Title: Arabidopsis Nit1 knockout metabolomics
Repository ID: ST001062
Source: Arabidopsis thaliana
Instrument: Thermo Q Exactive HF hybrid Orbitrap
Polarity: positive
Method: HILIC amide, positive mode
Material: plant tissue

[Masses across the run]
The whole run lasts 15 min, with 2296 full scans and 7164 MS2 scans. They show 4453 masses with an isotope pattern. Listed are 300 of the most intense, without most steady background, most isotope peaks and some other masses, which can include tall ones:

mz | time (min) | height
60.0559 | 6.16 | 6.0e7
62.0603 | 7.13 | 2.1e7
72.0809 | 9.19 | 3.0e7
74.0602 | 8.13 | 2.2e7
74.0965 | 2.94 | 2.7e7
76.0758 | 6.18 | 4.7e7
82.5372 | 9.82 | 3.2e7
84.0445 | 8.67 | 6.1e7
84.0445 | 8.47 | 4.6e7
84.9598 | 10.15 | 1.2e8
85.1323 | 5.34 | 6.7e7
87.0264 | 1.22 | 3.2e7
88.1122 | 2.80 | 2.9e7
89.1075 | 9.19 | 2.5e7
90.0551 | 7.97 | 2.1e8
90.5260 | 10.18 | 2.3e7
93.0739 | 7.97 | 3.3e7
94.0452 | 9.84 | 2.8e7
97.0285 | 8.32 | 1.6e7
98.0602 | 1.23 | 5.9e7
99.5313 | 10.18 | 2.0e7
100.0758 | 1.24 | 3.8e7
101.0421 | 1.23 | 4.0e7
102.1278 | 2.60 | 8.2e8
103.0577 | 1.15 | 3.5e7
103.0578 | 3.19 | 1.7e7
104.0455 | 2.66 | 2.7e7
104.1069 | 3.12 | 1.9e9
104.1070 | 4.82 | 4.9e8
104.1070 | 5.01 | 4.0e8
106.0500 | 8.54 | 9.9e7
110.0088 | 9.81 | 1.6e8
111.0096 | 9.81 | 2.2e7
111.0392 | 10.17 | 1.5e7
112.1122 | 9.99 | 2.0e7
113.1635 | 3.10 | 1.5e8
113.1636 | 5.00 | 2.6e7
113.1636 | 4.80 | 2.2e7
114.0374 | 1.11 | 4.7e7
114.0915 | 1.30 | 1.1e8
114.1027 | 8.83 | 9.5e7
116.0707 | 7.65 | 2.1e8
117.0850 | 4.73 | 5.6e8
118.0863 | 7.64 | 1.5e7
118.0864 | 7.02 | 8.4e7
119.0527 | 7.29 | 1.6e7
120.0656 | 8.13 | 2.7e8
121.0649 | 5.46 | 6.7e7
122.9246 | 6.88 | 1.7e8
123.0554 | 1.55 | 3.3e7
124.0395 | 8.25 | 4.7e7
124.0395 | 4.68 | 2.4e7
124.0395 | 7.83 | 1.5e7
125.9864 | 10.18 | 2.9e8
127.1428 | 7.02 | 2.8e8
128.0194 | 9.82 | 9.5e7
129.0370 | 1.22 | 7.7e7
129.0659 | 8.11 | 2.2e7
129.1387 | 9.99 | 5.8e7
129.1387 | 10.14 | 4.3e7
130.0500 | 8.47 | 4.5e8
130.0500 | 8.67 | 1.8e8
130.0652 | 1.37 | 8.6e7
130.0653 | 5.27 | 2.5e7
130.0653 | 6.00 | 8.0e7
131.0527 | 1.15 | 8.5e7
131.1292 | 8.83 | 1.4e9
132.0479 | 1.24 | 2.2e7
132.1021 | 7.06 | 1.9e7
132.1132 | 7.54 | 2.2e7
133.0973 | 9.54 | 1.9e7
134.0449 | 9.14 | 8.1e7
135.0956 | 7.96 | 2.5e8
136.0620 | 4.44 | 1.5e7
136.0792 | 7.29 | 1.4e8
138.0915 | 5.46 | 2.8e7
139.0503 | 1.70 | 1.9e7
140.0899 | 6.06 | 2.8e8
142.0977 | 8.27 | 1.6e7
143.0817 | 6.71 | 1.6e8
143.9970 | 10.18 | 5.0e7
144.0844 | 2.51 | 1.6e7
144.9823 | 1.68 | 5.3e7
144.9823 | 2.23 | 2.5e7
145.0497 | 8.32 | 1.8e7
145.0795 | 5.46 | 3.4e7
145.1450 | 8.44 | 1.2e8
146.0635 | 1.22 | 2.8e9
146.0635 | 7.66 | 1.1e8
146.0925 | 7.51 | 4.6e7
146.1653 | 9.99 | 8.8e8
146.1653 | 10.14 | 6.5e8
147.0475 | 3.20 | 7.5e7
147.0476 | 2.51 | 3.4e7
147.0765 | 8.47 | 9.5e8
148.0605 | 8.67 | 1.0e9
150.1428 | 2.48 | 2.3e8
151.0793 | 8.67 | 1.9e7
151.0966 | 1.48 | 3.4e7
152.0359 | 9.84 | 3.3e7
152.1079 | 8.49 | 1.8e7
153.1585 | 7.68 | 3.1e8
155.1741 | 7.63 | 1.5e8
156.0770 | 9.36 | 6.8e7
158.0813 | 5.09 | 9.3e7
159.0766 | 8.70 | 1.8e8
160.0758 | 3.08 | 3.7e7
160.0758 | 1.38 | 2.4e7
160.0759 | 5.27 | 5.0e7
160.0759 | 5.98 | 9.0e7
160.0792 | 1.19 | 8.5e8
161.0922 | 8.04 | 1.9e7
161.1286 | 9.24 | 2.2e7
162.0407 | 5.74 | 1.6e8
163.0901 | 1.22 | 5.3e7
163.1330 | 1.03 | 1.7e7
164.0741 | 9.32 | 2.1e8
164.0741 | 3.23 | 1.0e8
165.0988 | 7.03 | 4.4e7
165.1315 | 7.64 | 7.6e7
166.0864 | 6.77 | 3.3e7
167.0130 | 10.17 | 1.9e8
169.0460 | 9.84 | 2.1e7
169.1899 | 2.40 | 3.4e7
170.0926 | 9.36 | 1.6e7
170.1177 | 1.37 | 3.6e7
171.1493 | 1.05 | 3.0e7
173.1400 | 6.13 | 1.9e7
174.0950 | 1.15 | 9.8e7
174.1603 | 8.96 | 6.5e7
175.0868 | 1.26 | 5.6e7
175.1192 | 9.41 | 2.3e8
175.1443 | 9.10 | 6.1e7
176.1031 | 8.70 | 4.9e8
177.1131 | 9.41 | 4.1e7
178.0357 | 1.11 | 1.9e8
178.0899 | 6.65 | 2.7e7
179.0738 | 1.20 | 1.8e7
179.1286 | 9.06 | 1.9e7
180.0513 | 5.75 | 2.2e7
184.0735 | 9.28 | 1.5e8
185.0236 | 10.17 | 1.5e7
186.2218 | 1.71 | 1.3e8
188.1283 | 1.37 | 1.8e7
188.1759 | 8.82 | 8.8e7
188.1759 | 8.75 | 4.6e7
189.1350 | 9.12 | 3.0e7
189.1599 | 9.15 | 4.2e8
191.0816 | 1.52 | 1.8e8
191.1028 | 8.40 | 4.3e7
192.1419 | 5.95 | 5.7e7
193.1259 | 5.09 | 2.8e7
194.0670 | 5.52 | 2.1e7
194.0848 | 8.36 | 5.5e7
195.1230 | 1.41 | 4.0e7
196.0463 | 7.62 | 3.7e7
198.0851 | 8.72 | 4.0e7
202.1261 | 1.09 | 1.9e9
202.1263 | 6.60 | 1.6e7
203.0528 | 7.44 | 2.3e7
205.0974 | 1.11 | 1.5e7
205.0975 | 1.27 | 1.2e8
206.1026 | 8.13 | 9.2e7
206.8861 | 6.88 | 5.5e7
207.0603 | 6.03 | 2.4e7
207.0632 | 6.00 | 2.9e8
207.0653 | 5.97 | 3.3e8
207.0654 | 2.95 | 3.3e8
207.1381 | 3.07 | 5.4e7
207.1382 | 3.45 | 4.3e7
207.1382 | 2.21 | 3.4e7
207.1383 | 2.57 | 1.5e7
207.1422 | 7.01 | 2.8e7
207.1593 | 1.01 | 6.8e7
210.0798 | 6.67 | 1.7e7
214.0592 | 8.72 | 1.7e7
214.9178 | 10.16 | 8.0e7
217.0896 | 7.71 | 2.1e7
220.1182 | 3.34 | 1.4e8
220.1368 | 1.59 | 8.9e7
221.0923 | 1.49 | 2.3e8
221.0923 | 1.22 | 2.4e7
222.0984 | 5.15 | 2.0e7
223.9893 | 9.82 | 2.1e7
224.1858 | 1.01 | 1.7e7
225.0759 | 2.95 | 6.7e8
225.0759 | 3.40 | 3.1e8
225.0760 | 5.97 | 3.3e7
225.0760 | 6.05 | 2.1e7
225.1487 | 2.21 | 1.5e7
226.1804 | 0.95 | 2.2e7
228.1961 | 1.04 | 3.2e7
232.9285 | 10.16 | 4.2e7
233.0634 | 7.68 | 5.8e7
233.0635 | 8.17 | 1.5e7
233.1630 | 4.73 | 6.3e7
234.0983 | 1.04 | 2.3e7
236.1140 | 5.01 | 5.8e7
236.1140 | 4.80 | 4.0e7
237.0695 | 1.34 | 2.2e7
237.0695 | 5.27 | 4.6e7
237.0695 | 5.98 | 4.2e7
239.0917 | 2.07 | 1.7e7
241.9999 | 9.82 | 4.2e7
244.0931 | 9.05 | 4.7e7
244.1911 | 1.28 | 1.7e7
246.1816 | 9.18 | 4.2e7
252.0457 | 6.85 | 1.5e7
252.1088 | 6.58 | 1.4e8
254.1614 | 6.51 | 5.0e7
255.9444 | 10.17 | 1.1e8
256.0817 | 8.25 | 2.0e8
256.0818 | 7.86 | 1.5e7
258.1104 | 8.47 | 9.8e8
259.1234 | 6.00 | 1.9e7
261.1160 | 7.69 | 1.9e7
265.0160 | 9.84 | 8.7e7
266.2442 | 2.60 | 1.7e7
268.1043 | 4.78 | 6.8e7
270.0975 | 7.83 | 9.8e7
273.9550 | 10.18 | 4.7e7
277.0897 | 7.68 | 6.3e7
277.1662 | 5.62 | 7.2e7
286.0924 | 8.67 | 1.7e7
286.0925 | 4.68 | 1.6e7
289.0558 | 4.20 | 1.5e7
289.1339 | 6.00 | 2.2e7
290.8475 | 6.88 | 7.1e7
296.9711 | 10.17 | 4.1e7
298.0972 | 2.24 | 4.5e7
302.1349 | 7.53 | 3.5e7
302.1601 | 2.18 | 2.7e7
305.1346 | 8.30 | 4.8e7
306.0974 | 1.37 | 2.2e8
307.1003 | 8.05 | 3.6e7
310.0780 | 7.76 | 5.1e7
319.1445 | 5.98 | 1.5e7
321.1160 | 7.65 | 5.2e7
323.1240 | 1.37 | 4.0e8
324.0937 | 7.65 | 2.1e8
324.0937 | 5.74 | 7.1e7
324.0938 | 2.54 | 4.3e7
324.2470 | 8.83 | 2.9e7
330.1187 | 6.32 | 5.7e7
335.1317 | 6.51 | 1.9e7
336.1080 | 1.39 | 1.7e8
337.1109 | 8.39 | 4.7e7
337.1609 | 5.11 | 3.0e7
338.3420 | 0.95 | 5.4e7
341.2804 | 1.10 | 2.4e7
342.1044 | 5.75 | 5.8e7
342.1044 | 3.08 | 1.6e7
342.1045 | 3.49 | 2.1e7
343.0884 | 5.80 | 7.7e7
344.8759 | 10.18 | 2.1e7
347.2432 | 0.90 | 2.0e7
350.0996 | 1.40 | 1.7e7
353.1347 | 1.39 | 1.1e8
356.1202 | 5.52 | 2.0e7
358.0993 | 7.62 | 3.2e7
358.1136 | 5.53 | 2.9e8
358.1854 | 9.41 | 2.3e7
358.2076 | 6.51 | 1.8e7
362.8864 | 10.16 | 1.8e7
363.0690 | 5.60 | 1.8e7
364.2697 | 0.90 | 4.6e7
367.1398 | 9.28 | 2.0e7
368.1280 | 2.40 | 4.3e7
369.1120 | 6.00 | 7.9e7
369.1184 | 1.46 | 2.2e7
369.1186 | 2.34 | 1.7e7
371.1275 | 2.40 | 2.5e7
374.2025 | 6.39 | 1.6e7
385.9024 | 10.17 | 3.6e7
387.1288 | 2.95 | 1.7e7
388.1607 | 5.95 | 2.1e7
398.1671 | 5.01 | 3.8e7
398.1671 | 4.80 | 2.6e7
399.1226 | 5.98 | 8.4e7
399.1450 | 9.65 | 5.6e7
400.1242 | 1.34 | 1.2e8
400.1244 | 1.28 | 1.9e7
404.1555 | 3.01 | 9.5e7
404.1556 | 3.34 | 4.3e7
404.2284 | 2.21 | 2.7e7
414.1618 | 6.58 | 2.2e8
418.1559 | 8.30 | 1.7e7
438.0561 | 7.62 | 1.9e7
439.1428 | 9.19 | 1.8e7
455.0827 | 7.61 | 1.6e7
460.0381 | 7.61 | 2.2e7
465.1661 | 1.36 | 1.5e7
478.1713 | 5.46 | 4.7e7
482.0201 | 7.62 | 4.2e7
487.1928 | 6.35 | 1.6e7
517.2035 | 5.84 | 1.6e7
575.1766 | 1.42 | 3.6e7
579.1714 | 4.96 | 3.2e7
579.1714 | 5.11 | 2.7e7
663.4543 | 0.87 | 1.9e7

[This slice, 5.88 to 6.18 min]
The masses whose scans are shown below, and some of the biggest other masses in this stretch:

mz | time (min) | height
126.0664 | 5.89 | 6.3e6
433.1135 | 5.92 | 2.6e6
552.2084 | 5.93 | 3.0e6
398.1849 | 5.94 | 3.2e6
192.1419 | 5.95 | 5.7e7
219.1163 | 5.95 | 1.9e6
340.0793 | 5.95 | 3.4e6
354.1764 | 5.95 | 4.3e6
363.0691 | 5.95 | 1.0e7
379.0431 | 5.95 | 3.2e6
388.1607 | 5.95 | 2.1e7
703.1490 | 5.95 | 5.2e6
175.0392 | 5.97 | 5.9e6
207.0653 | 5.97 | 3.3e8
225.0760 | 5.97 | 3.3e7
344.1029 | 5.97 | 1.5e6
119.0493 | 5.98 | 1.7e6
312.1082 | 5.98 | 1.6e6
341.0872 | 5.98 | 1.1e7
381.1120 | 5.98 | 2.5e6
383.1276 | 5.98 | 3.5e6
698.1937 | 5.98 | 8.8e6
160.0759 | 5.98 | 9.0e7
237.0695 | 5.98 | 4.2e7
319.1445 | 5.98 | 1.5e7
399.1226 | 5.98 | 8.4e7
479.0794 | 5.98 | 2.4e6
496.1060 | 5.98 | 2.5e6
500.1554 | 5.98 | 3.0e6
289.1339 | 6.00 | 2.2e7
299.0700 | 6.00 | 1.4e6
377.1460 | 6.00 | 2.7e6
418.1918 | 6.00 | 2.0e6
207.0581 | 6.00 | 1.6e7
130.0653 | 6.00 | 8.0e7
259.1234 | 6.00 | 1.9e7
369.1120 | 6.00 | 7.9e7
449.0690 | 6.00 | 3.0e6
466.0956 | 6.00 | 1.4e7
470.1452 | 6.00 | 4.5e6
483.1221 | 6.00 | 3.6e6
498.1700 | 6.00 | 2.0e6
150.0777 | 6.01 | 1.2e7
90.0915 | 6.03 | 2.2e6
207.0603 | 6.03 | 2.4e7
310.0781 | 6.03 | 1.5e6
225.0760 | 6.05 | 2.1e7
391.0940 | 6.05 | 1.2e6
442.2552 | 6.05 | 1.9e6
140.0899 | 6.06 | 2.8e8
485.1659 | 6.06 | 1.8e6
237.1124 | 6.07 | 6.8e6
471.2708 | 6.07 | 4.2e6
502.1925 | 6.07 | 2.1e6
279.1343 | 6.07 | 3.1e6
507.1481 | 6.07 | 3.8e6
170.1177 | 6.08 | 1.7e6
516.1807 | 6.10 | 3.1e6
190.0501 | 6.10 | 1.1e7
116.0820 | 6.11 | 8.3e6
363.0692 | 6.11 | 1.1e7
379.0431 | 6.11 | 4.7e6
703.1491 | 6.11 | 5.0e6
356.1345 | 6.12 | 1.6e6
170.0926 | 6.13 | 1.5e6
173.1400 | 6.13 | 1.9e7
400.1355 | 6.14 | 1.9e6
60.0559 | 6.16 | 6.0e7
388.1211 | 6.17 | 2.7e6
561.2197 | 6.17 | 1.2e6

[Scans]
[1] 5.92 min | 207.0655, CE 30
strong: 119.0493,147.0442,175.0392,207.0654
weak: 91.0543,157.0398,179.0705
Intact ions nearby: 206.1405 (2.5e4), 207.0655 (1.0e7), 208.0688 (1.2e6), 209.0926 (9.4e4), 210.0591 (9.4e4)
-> Ion formula C11H11O4+; adduct and structure open. Possibly formed in the source.
Assigned peaks:
- m/z 91.0543 C7H7+
- m/z 119.0493 C8H7O+
- m/z 147.0442 C9H7O2+
- m/z 175.0392 C10H7O3+
- m/z 179.0705 C10H11O3+
- m/z 207.0654 precursor

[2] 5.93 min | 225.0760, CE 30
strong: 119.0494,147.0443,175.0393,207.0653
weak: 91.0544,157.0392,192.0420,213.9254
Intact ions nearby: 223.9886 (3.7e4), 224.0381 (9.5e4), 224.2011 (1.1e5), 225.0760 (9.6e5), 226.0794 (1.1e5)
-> Neutral formula C11H12O5 ([M+H]+); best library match Sinapic acid, SMILES COc1cc(C=CC(=O)O)cc(OC)c1O.
Assigned peaks:
- m/z 91.0544 C7H7+ benzyl/tropylium
- m/z 119.0494 C8H7O+
- m/z 147.0443 C9H7O2+ coumaroyl acylium
- m/z 175.0393 C10H7O3+
- m/z 192.0420 C10H8O4+•
- m/z 207.0653 C11H11O4+

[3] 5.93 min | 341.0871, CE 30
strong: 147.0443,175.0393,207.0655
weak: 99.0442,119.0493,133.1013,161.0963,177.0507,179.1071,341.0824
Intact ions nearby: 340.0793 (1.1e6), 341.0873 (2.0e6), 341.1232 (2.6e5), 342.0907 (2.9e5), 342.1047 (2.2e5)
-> [M+H]+ of C15H16O9. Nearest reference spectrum Sinapoyl malate, COc1cc(C=CC(=O)OC(CC(=O)O)C(=O)O)cc(OC)c1O; the fit is partial, so an isomer is as likely.
Assigned peaks:
- m/z 119.0493 C8H7O+
- m/z 147.0443 C9H7O2+
- m/z 175.0393 C10H7O3+
- m/z 207.0655 C11H11O4+

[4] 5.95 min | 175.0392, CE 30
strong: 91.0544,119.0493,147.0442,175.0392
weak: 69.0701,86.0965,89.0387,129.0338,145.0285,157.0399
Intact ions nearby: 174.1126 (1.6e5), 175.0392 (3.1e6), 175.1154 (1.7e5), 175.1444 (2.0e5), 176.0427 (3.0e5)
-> Elutes with scan 2, which has this ion among its fragments, so it may be a piece formed before the scan. From this scan alone: Ion formula C10H7O3+; adduct and structure open. Possibly formed in the source.
Assigned peaks:
- m/z 91.0544 C7H7+
- m/z 119.0493 C8H7O+
- m/z 145.0285 C9H5O2+
- m/z 147.0442 C9H7O2+
- m/z 175.0392 precursor

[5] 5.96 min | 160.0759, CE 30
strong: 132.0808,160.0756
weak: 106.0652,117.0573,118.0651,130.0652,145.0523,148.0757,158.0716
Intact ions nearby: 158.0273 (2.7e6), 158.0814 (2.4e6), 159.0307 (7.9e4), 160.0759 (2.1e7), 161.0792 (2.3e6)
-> Ion formula C10H10NO+; adduct and structure open.
Assigned peaks:
- m/z 117.0573 C8H7N+•
- m/z 118.0651 C8H8N+
- m/z 130.0652 C9H8N+
- m/z 132.0808 C9H10N+
- m/z 145.0523 C9H7NO+•

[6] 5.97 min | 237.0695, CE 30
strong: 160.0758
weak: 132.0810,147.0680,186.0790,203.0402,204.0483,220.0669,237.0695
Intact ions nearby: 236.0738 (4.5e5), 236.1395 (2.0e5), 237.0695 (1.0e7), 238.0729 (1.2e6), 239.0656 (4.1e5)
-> Ion formula C11H13N2O2S+; adduct and structure open. Class: Indoles and derivatives.
Assigned peaks:
- m/z 147.0680 C9H9NO+•
- m/z 160.0758 C10H10NO+
- m/z 237.0695 precursor

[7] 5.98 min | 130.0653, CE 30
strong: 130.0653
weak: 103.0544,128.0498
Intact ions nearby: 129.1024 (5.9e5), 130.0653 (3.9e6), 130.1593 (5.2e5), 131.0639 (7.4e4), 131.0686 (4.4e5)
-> Elutes with scan 5, whose fragments include this mass, so it may be a piece broken off in the ion source. Without that clue: Ion formula C9H8N+; adduct and structure open. Possibly formed in the source.
Assigned peaks:
- m/z 103.0544 C8H7+
- m/z 130.0653 precursor

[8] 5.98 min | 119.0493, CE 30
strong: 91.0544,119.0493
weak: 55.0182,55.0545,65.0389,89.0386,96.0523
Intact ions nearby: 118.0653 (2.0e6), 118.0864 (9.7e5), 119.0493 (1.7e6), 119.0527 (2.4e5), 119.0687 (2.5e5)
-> Appears at about the same time as scan 2, whose fragments include this mass, so it may be a piece formed before the scan. Going by this scan only: Ion formula C8H7O+; adduct and structure open.
Assigned peaks:
- m/z 55.0182 C3H3O+
- m/z 65.0389 C5H5+
- m/z 89.0386 C7H5+
- m/z 91.0544 C7H7+
- m/z 119.0493 precursor

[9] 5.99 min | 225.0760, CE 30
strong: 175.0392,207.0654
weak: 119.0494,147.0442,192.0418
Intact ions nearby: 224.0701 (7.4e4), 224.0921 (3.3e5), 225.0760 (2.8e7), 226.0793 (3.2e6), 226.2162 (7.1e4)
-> Putatively Sinapic acid (C11H12O5, [M+H]+): COc1cc(C=CC(=O)O)cc(OC)c1O. Compound class: Phenylpropanoids and polyketides > Cinnamic acids and derivatives.
Assigned peaks:
- m/z 119.0494 C8H7O+
- m/z 147.0442 C9H7O2+ coumaroyl acylium
- m/z 175.0392 C10H7O3+
- m/z 207.0654 C11H11O4+

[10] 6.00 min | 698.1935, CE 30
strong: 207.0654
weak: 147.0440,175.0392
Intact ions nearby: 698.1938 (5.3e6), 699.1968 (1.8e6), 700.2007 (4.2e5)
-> Elutes with scan 3, and the two masses fit one molecule, C15H16O9, as [M+H]+ there and [2M+NH4]+ here. The ion is then C30H36NO18+.
Assigned peaks:
- m/z 175.0392 C10H7O3+
- m/z 207.0654 C11H11O4+

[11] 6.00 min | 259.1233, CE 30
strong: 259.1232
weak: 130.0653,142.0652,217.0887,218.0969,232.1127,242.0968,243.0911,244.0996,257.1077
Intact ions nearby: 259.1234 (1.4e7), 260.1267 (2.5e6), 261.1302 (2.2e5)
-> Ion formula C18H15N2+; adduct and structure open.
Assigned peaks:
- m/z 130.0653 C9H8N+
- m/z 142.0652 C10H8N+
- m/z 218.0969 C16H12N+
- m/z 232.1127 C17H14N+
- m/z 242.0968 C18H12N+
- m/z 243.0911 C17H11N2+
- m/z 244.0996 C17H12N2+•
- m/z 259.1232 precursor

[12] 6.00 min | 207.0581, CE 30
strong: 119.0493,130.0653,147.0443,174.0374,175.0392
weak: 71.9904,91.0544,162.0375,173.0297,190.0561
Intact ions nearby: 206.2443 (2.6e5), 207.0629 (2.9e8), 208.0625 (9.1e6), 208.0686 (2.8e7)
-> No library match. No confident formula. Fragments with one fitting formula: 130.0653 C9H8N+, 91.0544 C7H7+. The spectrum may be mixed.

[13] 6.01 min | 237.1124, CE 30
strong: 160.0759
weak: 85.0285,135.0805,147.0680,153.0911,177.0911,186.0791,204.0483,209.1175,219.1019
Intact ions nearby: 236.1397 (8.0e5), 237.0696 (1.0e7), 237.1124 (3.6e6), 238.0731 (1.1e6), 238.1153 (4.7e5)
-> Ion formula C13H17O4+; adduct and structure open. This scan alone may not settle the call. Much of the strong signal is not assigned to this ion. The spectrum may be mixed.

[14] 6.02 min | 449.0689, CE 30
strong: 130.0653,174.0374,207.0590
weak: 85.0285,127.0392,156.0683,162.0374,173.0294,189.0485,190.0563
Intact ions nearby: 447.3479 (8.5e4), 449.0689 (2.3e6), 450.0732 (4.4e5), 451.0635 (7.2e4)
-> Neutral formula C16H20N2O9S2 ([M+H]+); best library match Indolylmethyl glucosinolate, SMILES O=S(=O)(O)ON=C(Cc1c[nH]c2ccccc12)SC1OC(CO)C(O)C(O)C1O. (Organic oxygen compounds > Organooxygen compounds).
Assigned peaks:
- m/z 85.0285 C4H5O2+
- m/z 127.0392 C6H7O3+
- m/z 130.0653 C9H8N+ indolylmethyl (quinolinium)
- m/z 162.0374 C9H8NS+
- m/z 174.0374 C10H8NS+
- m/z 189.0485 C10H9N2S+
- m/z 207.0590 C10H11N2OS+

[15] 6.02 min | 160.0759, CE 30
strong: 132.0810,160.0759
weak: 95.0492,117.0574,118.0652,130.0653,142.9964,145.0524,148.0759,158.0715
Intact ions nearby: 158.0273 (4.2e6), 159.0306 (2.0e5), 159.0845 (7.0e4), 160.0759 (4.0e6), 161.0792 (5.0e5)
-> Ion formula C10H10NO+; adduct and structure open.
Assigned peaks:
- m/z 95.0492 C6H7O+
- m/z 117.0574 C8H7N+•
- m/z 118.0652 C8H8N+
- m/z 130.0653 C9H8N+
- m/z 132.0810 C9H10N+
- m/z 145.0524 C9H7NO+•

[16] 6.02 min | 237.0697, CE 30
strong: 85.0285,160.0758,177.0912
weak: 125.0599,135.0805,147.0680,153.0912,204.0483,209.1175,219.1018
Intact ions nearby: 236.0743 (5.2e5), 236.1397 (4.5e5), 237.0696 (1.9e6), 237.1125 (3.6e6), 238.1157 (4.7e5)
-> Likely formula C11H12N2O2S ([M+H]+, ion C11H13N2O2S+). Class: Indoles and derivatives.
Assigned peaks:
- m/z 85.0285 C4H5O2+
- m/z 125.0599 C7H9O2+
- m/z 135.0805 C9H11O+
- m/z 147.0680 C9H9NO+•
- m/z 160.0758 C10H10NO+
- m/z 177.0912 C11H13O2+

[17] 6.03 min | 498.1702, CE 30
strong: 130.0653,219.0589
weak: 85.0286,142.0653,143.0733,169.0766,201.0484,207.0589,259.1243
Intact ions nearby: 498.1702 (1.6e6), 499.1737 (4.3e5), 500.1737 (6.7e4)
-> Best ion formula, uncertain: C25H28N3O6S+.
Assigned peaks:
- m/z 130.0653 C9H8N+
- m/z 142.0653 C10H8N+
- m/z 143.0733 C10H9N+•
- m/z 201.0484 C11H9N2S+
- m/z 207.0589 C10H11N2OS+
- m/z 219.0589 C11H11N2OS+

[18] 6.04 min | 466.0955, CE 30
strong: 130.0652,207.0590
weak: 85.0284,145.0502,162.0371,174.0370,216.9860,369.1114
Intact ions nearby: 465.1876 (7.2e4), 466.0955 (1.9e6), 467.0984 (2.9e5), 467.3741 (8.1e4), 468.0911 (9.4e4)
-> Appears at about the same time as scan 14, and the two masses fit one molecule, C16H20N2O9S2, as [M+H]+ there and [M+NH4]+ here. That would make the ion C16H24N3O9S2+.
Assigned peaks:
- m/z 130.0652 C9H8N+
- m/z 174.0370 C10H8NS+
- m/z 207.0590 C10H11N2OS+
- m/z 369.1114 C16H21N2O6S+

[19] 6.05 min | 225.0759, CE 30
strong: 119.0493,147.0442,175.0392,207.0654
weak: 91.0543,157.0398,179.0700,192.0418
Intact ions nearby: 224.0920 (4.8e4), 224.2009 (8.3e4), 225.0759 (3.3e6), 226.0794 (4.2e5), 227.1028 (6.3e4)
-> Level 2: Sinapic acid | C11H12O5 | [M+H]+ | COc1cc(C=CC(=O)O)cc(OC)c1O. Belongs to Phenylpropanoids and polyketides > Cinnamic acids and derivatives.
Assigned peaks:
- m/z 91.0543 C7H7+ benzyl/tropylium
- m/z 119.0493 C8H7O+
- m/z 147.0442 C9H7O2+ coumaroyl acylium
- m/z 175.0392 C10H7O3+
- m/z 179.0700 C10H11O3+
- m/z 192.0418 C10H8O4+•
- m/z 207.0654 C11H11O4+

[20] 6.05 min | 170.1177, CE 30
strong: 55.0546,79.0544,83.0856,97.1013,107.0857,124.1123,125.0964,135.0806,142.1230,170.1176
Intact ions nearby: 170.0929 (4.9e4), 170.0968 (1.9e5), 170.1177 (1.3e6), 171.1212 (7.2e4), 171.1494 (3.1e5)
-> Ion formula C9H16NO2+; adduct and structure open.
Assigned peaks:
- m/z 55.0546 C4H7+
- m/z 79.0544 C6H7+
- m/z 83.0856 C6H11+
- m/z 97.1013 C7H13+
- m/z 107.0857 C8H11+
- m/z 124.1123 C8H14N+
- m/z 125.0964 C8H13O+
- m/z 135.0806 C9H11O+
- m/z 142.1230 C8H16NO+
- m/z 170.1176 precursor
Ranked candidates for C9H17NO3 [M+H-H2O]+:
- 10% 9-amino-9-oxononanoic acid, NC(=O)CCCCCCCC(=O)O
- 90% none of these

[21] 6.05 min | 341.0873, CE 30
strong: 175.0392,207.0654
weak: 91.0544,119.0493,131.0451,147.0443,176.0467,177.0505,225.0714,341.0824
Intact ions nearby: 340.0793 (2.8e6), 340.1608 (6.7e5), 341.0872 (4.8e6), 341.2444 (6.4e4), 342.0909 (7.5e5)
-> Formula C15H16O9, ion [M+H]+. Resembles Sinapoyl malate (COc1cc(C=CC(=O)OC(CC(=O)O)C(=O)O)cc(OC)c1O) but not peak for peak; possibly an isomer. Compound class: Phenylpropanoids and polyketides > Cinnamic acids and derivatives.
Assigned peaks:
- m/z 91.0544 C7H7+
- m/z 119.0493 C8H7O+
- m/z 147.0443 C9H7O2+
- m/z 175.0392 C10H7O3+
- m/z 207.0654 C11H11O4+

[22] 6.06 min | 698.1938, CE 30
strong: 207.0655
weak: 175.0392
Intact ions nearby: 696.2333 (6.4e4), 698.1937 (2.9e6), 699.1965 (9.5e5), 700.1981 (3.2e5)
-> Elutes with scan 3, and together they fit one molecule, C15H16O9, as [M+H]+ there and [2M+NH4]+ here. That would make the ion C30H36NO18+.
Assigned peaks:
- m/z 175.0392 C10H7O3+
- m/z 207.0655 C11H11O4+

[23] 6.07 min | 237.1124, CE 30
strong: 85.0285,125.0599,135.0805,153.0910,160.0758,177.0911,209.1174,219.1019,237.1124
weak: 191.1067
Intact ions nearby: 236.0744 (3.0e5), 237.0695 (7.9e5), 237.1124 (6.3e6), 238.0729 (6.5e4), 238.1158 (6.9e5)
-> Likely formula C13H16O4 ([M+H]+, ion C13H17O4+).
Assigned peaks:
- m/z 85.0285 C4H5O2+
- m/z 125.0599 C7H9O2+
- m/z 135.0805 C9H11O+
- m/z 153.0910 C9H13O2+
- m/z 177.0911 C11H13O2+
- m/z 191.1067 C12H15O2+
- m/z 209.1174 C12H17O3+
- m/z 219.1019 C13H15O3+
- m/z 237.1124 precursor
Ranked candidates for C13H16O4 [M+H]+:
- 5% CC1(C)CC(=O)C2=C(C1)OC1OC(=O)CC21C
- 5% CC1(C)CC(=O)C2=C(C1)OC1(C)OC(=O)CC21
- 90% none of these

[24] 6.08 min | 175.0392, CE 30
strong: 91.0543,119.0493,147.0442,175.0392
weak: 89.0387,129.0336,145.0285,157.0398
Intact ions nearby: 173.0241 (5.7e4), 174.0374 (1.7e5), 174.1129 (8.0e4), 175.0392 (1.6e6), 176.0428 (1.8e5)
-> Elutes with scan 2, whose fragments include this mass, so it may be a piece formed before the scan. Without that clue: Ion formula C10H7O3+; adduct and structure open. Possibly formed in the source.
Assigned peaks:
- m/z 91.0543 C7H7+
- m/z 119.0493 C8H7O+
- m/z 147.0442 C9H7O2+
- m/z 175.0392 precursor

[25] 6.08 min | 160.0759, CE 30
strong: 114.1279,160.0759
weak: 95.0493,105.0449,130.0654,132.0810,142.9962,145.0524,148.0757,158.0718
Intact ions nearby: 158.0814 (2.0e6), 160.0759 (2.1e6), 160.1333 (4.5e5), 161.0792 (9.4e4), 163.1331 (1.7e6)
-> Best ion formula, uncertain: C10H10NO+. Possibly formed in the source.

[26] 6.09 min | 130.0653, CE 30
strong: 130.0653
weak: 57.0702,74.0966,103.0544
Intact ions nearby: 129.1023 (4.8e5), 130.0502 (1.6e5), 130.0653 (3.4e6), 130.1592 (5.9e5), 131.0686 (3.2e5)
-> Appears at about the same time as scan 5, whose fragments include this mass, so it may be a piece formed before the scan. Going by this scan only: Ion formula C9H8N+; adduct and structure open.
Assigned peaks:
- m/z 103.0544 C8H7+
- m/z 130.0653 precursor

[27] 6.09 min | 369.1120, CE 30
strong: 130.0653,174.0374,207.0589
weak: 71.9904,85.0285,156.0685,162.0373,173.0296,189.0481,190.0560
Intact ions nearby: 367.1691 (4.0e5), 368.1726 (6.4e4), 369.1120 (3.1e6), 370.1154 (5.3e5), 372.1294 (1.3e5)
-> Likely 3-Indolylmethyldesulfoglucosinolate, OCC1OC(SC(Cc2c[nH]c3ccccc23)=NO)C(O)C(O)C1O (C16H20N2O6S, [M+H]+).
Assigned peaks:
- m/z 85.0285 C4H5O2+
- m/z 130.0653 C9H8N+ indolylmethyl (quinolinium)
- m/z 162.0373 C9H8NS+
- m/z 174.0374 C10H8NS+
- m/z 189.0481 C10H9N2S+
- m/z 190.0560 C10H10N2S+•
- m/z 207.0589 C10H11N2OS+ (piece *SC(Cc1c[nH]c2ccccc12)=NO)
Ranked candidates for C16H20N2O6S [M+H]+:
- 78% 3-Indolylmethyldesulfoglucosinolate, OCC1OC(SC(Cc2c[nH]c3ccccc23)=NO)C(O)C(O)C1O
- 22% none of these

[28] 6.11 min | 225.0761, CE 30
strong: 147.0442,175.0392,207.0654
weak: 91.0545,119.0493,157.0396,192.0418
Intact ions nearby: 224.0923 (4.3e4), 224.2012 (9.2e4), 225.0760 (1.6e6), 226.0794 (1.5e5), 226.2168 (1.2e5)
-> Putatively Sinapic acid (C11H12O5, [M+H]+): COc1cc(C=CC(=O)O)cc(OC)c1O.
Assigned peaks:
- m/z 91.0545 C7H7+ benzyl/tropylium
- m/z 119.0493 C8H7O+
- m/z 147.0442 C9H7O2+ coumaroyl acylium
- m/z 175.0392 C10H7O3+
- m/z 192.0418 C10H8O4+•
- m/z 207.0654 C11H11O4+

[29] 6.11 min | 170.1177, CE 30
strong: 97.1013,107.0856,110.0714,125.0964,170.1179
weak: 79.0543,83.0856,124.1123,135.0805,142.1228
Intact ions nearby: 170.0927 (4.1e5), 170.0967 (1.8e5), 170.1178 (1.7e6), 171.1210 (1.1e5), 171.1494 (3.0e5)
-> Ion formula C9H16NO2+; adduct and structure open.
Assigned peaks:
- m/z 79.0543 C6H7+
- m/z 83.0856 C6H11+
- m/z 97.1013 C7H13+
- m/z 107.0856 C8H11+
- m/z 124.1123 C8H14N+
- m/z 125.0964 C8H13O+
- m/z 135.0805 C9H11O+
- m/z 142.1228 C8H16NO+
- m/z 170.1179 precursor

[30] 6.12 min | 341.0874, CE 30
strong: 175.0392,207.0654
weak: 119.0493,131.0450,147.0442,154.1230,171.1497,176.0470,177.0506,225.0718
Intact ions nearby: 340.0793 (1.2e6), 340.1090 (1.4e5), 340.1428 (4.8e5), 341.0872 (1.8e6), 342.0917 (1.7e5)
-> Formula C15H16O9, ion [M+H]+. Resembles Sinapoyl malate (COc1cc(C=CC(=O)OC(CC(=O)O)C(=O)O)cc(OC)c1O) but not peak for peak; possibly an isomer.
Assigned peaks:
- m/z 119.0493 C8H7O+
- m/z 147.0442 C9H7O2+
- m/z 175.0392 C10H7O3+
- m/z 207.0654 C11H11O4+

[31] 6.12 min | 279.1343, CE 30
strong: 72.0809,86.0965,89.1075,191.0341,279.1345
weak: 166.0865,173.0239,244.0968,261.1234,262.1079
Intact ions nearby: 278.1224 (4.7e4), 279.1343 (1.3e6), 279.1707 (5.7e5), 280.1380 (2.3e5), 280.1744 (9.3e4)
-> Likely formula C14H18N2O4 ([M+H]+, ion C14H19N2O4+).
Assigned peaks:
- m/z 72.0809 C4H10N+
- m/z 86.0965 C5H12N+
- m/z 89.1075 C4H13N2+
- m/z 166.0865 C9H12NO2+
- m/z 191.0341 C10H7O4+
- m/z 244.0968 C14H14NO3+
- m/z 262.1079 C14H16NO4+
- m/z 279.1345 precursor
Ranked candidates for C14H18N2O4 [M+H]+:
- 12% NCCCCNC(=O)C=Cc1ccc(O)c(C(=O)O)c1 (in silico)
- 88% none of these

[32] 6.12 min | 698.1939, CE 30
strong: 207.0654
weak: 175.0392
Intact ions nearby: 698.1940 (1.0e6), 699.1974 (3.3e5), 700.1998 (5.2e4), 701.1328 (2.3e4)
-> Appears at about the same time as scan 3, and together they fit one molecule, C15H16O9, as [M+H]+ there and [2M+NH4]+ here. That would make the ion C30H36NO18+.
Assigned peaks:
- m/z 175.0392 C10H7O3+
- m/z 207.0654 C11H11O4+

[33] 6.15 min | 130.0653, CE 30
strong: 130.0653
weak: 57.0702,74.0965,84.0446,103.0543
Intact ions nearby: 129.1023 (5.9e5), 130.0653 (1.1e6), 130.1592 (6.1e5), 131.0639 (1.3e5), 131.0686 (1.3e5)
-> Comes out with scan 27, whose fragments include this mass, so it may be a piece formed before the scan. Going by this scan only: Best ion formula, uncertain: C9H8N+.

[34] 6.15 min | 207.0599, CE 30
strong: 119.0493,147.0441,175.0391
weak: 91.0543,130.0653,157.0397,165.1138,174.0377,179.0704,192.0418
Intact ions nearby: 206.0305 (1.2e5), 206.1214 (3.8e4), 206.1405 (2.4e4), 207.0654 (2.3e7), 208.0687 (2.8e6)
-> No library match. No confident formula. Fragments with one fitting formula: 130.0653 C9H8N+, 91.0543 C7H7+. The spectrum may be mixed.

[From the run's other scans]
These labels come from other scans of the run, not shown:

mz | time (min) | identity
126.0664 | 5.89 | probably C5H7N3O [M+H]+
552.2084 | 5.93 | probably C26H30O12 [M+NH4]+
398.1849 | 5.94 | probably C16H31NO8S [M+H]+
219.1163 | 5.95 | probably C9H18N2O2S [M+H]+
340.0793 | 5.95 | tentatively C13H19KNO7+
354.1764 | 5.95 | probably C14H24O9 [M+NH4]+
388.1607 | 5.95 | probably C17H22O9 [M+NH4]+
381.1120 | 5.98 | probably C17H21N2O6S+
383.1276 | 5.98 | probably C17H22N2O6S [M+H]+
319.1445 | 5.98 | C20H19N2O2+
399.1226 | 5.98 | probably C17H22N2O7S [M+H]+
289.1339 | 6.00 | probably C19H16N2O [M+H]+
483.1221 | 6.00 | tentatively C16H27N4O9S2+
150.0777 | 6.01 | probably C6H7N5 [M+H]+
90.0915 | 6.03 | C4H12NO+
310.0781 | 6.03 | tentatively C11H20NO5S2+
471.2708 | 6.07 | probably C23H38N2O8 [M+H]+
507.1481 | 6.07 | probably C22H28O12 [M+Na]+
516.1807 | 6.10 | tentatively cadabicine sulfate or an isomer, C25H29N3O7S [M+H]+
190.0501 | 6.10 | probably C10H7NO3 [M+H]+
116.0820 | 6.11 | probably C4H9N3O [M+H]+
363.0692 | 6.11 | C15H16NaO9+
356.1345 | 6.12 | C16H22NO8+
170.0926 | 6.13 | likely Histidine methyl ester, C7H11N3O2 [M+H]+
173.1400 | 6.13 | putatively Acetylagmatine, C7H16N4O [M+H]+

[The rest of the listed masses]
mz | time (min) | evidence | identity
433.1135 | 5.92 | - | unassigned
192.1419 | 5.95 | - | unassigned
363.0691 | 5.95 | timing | probably [M+Na]+ of the molecule that gives 341.0872 (tentatively Sinapoyl malate or an isomer)
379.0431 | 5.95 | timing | probably [M+K]+ of the molecule that gives 341.0872 (tentatively Sinapoyl malate or an isomer)
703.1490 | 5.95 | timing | probably [2M+Na]+ of the molecule that gives 341.0872 (tentatively Sinapoyl malate or an isomer)
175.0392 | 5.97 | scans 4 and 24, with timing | C10H7O3+, probably an in-source fragment of the molecule that gives 225.0760 (putatively Sinapic acid)
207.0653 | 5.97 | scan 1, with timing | probably [M+H-H2O]+ of the molecule that gives 225.0760 (putatively Sinapic acid)
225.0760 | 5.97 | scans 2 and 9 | putatively Sinapic acid, C11H12O5 [M+H]+
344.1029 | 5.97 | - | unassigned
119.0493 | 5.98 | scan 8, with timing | C8H7O+, probably an in-source fragment of the molecule that gives 225.0760 (putatively Sinapic acid)
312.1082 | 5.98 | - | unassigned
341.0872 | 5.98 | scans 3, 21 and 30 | tentatively Sinapoyl malate or an isomer, C15H16O9 [M+H]+
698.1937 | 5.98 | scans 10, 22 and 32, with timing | probably [2M+NH4]+ of the molecule that gives 341.0872 (tentatively Sinapoyl malate or an isomer)
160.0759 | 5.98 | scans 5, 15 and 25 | C10H10NO+
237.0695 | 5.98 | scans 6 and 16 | probably C11H12N2O2S [M+H]+
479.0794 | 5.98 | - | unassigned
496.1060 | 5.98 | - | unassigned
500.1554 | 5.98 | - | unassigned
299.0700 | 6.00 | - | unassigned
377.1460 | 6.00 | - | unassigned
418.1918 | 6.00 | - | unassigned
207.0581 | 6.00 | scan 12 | unassigned
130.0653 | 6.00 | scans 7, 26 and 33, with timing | C9H8N+, probably an in-source fragment of the molecule that gives 369.1120 (likely 3-Indolylmethyldesulfoglucosinolate)
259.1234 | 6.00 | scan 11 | C18H15N2+
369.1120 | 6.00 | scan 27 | likely 3-Indolylmethyldesulfoglucosinolate, C16H20N2O6S [M+H]+
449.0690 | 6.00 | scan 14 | putatively Indolylmethyl glucosinolate, C16H20N2O9S2 [M+H]+
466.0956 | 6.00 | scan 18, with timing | probably [M+NH4]+ of the molecule that gives 449.0690 (putatively Indolylmethyl glucosinolate)
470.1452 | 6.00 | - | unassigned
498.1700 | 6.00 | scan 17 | tentatively C25H28N3O6S+
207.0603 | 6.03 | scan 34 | unassigned
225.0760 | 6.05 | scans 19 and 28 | putatively Sinapic acid, C11H12O5 [M+H]+
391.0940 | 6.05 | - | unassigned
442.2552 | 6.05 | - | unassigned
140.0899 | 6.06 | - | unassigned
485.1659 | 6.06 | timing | probably [M+H]+ of the molecule that gives 507.1481 (C22H28O12)
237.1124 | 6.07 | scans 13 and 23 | probably C13H16O4 [M+H]+
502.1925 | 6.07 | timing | probably [M+NH4]+ of the molecule that gives 507.1481 (C22H28O12)
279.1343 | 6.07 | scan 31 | probably C14H18N2O4 [M+H]+
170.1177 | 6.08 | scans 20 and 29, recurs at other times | C9H16NO2+ (perhaps background, or a peak's tail)
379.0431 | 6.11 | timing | probably [M+K]+ of the molecule that gives 363.0692 (C15H16O9)
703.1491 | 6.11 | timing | probably [2M+Na]+ of the molecule that gives 363.0692 (C15H16O9)
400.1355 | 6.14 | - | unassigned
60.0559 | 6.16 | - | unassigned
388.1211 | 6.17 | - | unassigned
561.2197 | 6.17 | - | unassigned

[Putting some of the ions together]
- At 5.97 min, 4 masses probably come from one molecule, putatively Sinapic acid (C11H12O5): 225.0760 [M+H]+, 207.0653 [M+H-H2O]+, 119.0493 fragment and 175.0392 fragment.
- At 5.98 min, 5 masses probably come from one molecule, tentatively Sinapoyl malate or an isomer (C15H16O9): 341.0872 [M+H]+, 363.0691 [M+Na]+, 379.0431 [M+K]+, 703.1490 [2M+Na]+ and 698.1937 [2M+NH4]+.
- At 6.00 min, 2 masses probably come from one molecule, likely 3-Indolylmethyldesulfoglucosinolate (C16H20N2O6S): 369.1120 [M+H]+ and 130.0653 fragment.
- At 6.00 min, 2 masses probably come from one molecule, putatively Indolylmethyl glucosinolate (C16H20N2O9S2): 449.0690 [M+H]+ and 466.0956 [M+NH4]+.
- At 6.07 min, 3 masses probably come from one molecule, C22H28O12: 507.1481 [M+Na]+, 485.1659 [M+H]+ and 502.1925 [M+NH4]+.
- At 6.11 min, 3 masses probably come from one molecule, C15H16O9: 363.0692 [M+Na]+, 379.0431 [M+K]+ and 703.1491 [2M+Na]+.